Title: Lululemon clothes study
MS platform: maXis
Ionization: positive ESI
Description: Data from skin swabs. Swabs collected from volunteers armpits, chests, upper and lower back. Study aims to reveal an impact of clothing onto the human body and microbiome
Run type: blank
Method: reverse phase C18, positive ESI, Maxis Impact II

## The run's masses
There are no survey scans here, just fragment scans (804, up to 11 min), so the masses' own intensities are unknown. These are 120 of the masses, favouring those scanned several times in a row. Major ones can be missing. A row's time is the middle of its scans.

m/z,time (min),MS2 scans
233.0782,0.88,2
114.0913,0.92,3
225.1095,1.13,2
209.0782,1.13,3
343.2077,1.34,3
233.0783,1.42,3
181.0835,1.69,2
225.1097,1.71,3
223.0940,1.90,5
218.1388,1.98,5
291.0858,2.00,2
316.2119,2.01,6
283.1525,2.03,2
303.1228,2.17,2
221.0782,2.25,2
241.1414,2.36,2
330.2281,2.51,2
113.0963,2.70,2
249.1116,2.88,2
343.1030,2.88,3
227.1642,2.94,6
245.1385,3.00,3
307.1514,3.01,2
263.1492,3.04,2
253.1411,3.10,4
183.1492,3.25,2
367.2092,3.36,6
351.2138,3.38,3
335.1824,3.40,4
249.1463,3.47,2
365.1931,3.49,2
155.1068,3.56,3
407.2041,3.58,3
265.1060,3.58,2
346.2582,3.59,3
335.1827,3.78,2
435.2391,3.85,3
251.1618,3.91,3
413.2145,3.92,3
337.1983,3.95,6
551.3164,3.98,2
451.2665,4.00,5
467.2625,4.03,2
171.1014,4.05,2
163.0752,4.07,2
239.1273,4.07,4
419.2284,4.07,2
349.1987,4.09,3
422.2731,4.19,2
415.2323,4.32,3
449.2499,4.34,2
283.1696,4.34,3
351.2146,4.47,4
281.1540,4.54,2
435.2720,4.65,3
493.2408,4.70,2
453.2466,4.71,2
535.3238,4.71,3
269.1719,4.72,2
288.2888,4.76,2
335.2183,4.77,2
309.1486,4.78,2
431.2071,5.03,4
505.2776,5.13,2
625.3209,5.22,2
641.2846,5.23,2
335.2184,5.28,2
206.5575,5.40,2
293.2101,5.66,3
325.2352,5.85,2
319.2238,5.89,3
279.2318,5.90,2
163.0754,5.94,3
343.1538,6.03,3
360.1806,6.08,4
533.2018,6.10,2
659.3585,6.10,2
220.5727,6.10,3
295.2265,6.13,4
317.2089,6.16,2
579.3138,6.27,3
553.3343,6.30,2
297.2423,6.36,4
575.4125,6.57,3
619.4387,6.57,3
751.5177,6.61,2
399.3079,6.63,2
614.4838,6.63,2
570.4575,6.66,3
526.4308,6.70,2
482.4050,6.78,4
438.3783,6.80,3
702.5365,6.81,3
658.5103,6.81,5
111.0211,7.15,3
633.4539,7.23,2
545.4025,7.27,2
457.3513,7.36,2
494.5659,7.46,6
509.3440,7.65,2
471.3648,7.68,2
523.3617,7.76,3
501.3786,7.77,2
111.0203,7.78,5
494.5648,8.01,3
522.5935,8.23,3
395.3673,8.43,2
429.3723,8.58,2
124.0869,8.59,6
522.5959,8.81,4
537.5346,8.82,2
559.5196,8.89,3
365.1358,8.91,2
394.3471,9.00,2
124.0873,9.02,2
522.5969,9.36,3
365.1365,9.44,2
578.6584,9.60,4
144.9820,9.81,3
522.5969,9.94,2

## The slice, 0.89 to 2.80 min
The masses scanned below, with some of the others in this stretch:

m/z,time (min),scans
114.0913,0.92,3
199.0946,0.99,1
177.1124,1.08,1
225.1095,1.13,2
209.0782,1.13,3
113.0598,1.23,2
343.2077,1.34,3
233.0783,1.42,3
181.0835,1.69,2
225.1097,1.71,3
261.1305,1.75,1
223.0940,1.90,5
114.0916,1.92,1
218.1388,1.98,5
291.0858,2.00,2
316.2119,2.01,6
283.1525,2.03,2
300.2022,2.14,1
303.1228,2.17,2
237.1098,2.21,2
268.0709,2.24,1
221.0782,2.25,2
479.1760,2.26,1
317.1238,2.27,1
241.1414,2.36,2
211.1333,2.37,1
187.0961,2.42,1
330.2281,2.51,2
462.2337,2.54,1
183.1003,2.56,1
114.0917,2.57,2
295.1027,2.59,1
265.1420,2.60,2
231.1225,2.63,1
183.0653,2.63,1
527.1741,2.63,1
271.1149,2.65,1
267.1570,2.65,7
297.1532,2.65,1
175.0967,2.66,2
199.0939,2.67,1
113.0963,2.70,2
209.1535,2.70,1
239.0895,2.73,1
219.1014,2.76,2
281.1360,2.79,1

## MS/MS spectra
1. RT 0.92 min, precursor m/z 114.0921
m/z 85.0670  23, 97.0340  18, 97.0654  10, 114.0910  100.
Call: Losses from the precursor: NH3 to 97.0654. Ion formula C6H12NO+; adduct and structure open. This scan alone may not settle the call.

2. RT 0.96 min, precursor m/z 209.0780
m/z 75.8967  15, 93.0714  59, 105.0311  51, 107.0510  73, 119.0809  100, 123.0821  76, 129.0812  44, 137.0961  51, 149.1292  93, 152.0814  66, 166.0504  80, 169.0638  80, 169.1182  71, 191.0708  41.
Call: By mass alone: 123.0821 C8H11O+, 93.0714 C7H9+.

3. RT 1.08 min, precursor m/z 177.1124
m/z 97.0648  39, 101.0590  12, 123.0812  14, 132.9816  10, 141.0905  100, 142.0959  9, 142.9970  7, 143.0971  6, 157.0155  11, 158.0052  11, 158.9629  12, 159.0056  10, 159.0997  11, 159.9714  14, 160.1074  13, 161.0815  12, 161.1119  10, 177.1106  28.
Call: Losses from the precursor: 2 H2O to 141.0905, 3 H2O to 123.0812. Ion C8H17O4+, likely [M+H]+ of C8H16O4; structure open. Confidence 0.89.

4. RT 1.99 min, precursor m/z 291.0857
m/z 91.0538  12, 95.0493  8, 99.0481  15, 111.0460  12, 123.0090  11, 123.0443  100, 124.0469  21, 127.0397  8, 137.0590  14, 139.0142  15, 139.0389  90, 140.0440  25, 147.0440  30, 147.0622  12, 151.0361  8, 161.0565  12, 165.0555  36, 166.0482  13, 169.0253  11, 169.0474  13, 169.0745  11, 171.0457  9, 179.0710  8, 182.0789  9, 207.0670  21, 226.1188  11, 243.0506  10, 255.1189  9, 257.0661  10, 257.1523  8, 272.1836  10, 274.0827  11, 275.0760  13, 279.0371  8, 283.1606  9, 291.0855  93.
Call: Formula C15H14O6, ion [M+H]+. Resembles epicatechin (C1c2c(O)cc(O)cc2OC(c2ccc(O)c(O)c2)C1O) but not peak for peak; possibly an isomer. Alternative with the same formula: 3`,4,4`,5,7-Pentahydroxyflavan (Oc1cc(O)c2c(c1)OC(c1ccc(O)c(O)c1)CC2O). Class: Phenylpropanoids and polyketides > Flavonoids.

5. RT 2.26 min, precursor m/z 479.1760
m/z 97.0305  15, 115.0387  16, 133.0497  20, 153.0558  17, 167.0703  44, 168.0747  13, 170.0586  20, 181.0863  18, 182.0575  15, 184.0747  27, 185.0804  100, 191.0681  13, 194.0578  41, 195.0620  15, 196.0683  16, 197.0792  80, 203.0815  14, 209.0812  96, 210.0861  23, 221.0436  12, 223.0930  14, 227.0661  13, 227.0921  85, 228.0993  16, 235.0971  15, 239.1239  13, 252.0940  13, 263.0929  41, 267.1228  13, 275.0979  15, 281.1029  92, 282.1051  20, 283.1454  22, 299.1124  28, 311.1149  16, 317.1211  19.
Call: Formula C20H30O13, ion [M+H]+. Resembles Kelampayoside A (COc1cc(OC2OC(COC3OCC(O)(CO)C3O)C(O)C(O)C2O)cc(OC)c1OC) but not peak for peak; possibly an isomer. Alternative with the same formula: 2-[(3,4,5-trihydroxyoxan-2-yl)oxymethyl]-6-(3,4,5-trimethoxyphenoxy)oxane-3,4,5-triol (COc1cc(OC2OC(COC3OCC(O)C(O)C3O)C(O)C(O)C2O)cc(OC)c1OC).

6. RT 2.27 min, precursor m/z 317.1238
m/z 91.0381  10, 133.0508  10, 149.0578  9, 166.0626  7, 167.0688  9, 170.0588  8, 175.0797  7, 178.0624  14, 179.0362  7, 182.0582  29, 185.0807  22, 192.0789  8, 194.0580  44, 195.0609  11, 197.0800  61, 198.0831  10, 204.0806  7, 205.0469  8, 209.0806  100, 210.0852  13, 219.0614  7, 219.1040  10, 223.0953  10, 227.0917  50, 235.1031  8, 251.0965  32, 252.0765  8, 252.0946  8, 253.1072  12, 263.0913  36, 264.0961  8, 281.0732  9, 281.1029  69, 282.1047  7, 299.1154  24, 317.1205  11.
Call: Ion formula C14H21O8+; adduct and structure open. May be an in-source fragment. Confidence 0.98.

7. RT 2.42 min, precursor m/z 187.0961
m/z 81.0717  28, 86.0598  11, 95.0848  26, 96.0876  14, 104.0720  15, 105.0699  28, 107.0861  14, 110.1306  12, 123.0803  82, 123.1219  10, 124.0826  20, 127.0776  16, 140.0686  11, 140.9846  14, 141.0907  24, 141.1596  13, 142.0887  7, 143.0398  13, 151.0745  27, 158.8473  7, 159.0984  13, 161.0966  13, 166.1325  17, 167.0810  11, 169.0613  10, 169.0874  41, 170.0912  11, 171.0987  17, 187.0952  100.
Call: Ion C9H15O4+, likely [M+H]+ of C9H14O4; structure open. Confidence 0.91.

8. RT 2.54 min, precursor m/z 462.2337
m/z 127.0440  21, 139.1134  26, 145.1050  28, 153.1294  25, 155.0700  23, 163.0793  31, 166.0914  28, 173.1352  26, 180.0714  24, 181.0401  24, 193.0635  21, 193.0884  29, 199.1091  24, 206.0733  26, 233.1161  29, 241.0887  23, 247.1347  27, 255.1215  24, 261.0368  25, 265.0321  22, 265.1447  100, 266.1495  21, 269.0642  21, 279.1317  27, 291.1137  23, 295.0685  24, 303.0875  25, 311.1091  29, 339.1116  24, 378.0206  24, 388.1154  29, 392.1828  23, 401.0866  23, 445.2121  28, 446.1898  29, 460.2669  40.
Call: Tentative composition C21H36NO10+. This scan alone may not settle the call.

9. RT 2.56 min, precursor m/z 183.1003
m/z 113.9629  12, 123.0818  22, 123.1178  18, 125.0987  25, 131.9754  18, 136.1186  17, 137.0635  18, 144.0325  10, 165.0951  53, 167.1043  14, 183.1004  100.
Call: Tentative composition C10H15O3+. This scan alone may not settle the call.

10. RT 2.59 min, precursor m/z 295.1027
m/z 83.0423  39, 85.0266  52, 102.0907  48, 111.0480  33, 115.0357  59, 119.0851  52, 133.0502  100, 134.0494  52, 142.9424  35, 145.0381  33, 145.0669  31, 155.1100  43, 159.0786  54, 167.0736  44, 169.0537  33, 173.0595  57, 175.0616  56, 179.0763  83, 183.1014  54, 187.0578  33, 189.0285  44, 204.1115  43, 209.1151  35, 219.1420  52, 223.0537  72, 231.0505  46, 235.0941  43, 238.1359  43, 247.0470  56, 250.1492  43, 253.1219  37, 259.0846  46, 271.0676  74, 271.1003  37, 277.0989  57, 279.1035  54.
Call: Losses from the precursor: C6H10O5 to 133.0502.

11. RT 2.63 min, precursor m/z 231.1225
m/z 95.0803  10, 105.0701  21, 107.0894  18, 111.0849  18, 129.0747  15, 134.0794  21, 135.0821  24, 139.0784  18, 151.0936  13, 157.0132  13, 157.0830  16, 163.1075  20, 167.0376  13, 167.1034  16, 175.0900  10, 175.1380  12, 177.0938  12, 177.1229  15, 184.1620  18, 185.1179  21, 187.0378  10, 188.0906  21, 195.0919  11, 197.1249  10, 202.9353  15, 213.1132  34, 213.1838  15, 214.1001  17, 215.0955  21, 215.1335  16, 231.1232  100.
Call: Losses from the precursor: H2O to 213.1132, CH2O2 to 185.1179. Tentative composition C11H19O5+. Some main peaks are unassigned, so the spectrum may be mixed.

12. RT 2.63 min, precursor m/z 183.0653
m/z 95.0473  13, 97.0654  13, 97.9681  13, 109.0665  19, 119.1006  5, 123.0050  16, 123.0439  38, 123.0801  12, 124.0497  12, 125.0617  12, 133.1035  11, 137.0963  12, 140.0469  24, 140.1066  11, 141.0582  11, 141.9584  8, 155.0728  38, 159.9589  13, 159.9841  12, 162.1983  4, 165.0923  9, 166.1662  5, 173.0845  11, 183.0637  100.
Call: Losses from the precursor: C2H4O2 to 123.0439, C2H2O3 to 109.0665, C3H2O3 to 97.0654. Ion formula C9H11O4+; adduct and structure open.

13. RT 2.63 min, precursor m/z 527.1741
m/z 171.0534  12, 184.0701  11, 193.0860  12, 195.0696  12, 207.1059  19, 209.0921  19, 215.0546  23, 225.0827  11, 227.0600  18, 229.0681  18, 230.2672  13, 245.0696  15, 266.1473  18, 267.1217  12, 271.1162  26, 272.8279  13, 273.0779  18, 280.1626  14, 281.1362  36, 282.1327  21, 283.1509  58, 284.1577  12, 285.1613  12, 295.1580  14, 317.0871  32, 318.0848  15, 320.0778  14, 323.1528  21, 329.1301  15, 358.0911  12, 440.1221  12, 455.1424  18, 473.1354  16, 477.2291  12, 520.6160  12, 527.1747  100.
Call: Tentative composition C24H31O13+. This scan alone may not settle the call. Confidence 0.71.

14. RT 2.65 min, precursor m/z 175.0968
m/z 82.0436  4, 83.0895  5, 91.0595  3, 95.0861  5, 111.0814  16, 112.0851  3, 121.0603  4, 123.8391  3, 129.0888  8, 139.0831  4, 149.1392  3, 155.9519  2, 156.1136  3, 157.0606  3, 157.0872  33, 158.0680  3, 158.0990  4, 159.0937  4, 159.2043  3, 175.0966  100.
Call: Losses from the precursor: H2O to 157.0872, CH2O2 + H2O to 111.0814. Ion C8H15O4+, likely [M+H]+ of C8H14O4; structure open. Confidence 0.86.

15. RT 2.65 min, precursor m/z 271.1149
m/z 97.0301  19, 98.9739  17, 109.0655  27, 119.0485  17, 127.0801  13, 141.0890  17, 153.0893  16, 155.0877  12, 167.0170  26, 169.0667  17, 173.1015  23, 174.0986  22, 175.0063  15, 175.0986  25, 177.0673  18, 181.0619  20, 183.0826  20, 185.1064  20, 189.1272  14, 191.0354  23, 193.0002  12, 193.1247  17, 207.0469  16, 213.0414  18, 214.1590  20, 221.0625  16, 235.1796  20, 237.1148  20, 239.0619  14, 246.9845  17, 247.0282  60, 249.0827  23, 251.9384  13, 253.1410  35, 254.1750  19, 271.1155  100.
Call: Ion formula C11H20NaO6+; adduct and structure open. This ion alone may not settle the call. Some main peaks are unassigned, so the spectrum may be mixed.

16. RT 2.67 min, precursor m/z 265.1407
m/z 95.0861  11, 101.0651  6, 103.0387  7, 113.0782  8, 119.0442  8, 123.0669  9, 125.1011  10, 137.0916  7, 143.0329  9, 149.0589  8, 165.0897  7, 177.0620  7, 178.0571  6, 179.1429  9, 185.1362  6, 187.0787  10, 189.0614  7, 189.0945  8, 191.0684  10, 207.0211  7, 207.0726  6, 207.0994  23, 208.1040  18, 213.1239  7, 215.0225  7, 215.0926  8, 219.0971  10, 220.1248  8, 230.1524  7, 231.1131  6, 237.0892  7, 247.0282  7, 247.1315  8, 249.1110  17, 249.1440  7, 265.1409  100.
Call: Losses from the precursor: H2O to 247.1315, C2H6O to 219.0971. Tentative composition C15H21O4+. This scan alone may not settle the call.

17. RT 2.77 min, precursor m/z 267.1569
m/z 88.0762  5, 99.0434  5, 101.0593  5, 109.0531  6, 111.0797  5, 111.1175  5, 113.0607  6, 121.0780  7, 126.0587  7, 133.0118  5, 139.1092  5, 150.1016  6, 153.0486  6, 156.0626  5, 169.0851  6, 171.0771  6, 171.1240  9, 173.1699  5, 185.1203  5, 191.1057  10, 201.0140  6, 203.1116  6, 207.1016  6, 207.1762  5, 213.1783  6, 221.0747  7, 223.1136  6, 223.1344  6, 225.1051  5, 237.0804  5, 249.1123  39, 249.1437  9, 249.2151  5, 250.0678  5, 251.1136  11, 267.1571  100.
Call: Tentative composition C15H23O4+. This scan alone may not settle the call.

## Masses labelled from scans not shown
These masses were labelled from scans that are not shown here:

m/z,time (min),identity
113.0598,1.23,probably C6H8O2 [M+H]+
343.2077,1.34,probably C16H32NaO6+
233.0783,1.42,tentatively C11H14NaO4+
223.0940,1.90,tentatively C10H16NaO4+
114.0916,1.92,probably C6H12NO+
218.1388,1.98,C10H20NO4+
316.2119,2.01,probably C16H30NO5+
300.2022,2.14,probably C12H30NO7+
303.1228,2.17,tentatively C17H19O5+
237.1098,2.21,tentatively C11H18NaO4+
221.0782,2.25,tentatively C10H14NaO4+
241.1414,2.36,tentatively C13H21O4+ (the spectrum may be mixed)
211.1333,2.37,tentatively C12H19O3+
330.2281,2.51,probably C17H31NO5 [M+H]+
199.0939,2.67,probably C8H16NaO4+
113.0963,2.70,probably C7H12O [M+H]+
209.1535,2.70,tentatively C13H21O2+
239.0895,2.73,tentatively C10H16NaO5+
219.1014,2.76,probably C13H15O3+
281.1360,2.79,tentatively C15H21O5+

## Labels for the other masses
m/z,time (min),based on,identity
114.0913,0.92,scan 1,probably C6H12NO+
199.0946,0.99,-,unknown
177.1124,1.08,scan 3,probably C8H16O4 [M+H]+
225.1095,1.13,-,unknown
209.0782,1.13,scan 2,unknown
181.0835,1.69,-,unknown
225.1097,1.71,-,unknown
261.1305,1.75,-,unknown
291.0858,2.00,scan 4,"tentatively epicatechin or an isomer, C15H14O6 [M+H]+"
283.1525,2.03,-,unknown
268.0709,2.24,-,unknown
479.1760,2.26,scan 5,"tentatively Kelampayoside A or an isomer, C20H30O13 [M+H]+"
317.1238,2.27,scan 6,C14H21O8+
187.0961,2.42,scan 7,probably C9H14O4 [M+H]+
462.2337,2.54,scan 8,tentatively C21H36NO10+
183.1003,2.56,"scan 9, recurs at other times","tentatively C10H15O3+ (perhaps background, or a peak's tail)"
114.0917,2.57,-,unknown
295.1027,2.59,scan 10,unknown
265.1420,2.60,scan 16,tentatively C15H21O4+
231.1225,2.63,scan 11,tentatively C11H19O5+ (the spectrum may be mixed)
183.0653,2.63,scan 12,probably C9H11O4+
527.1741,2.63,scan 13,tentatively C24H31O13+
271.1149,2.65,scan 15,probably C11H20NaO6+ (the spectrum may be mixed)
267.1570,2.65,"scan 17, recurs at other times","tentatively C15H23O4+ (perhaps background, or a peak's tail)"
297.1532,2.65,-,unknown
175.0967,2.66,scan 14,probably C8H14O4 [M+H]+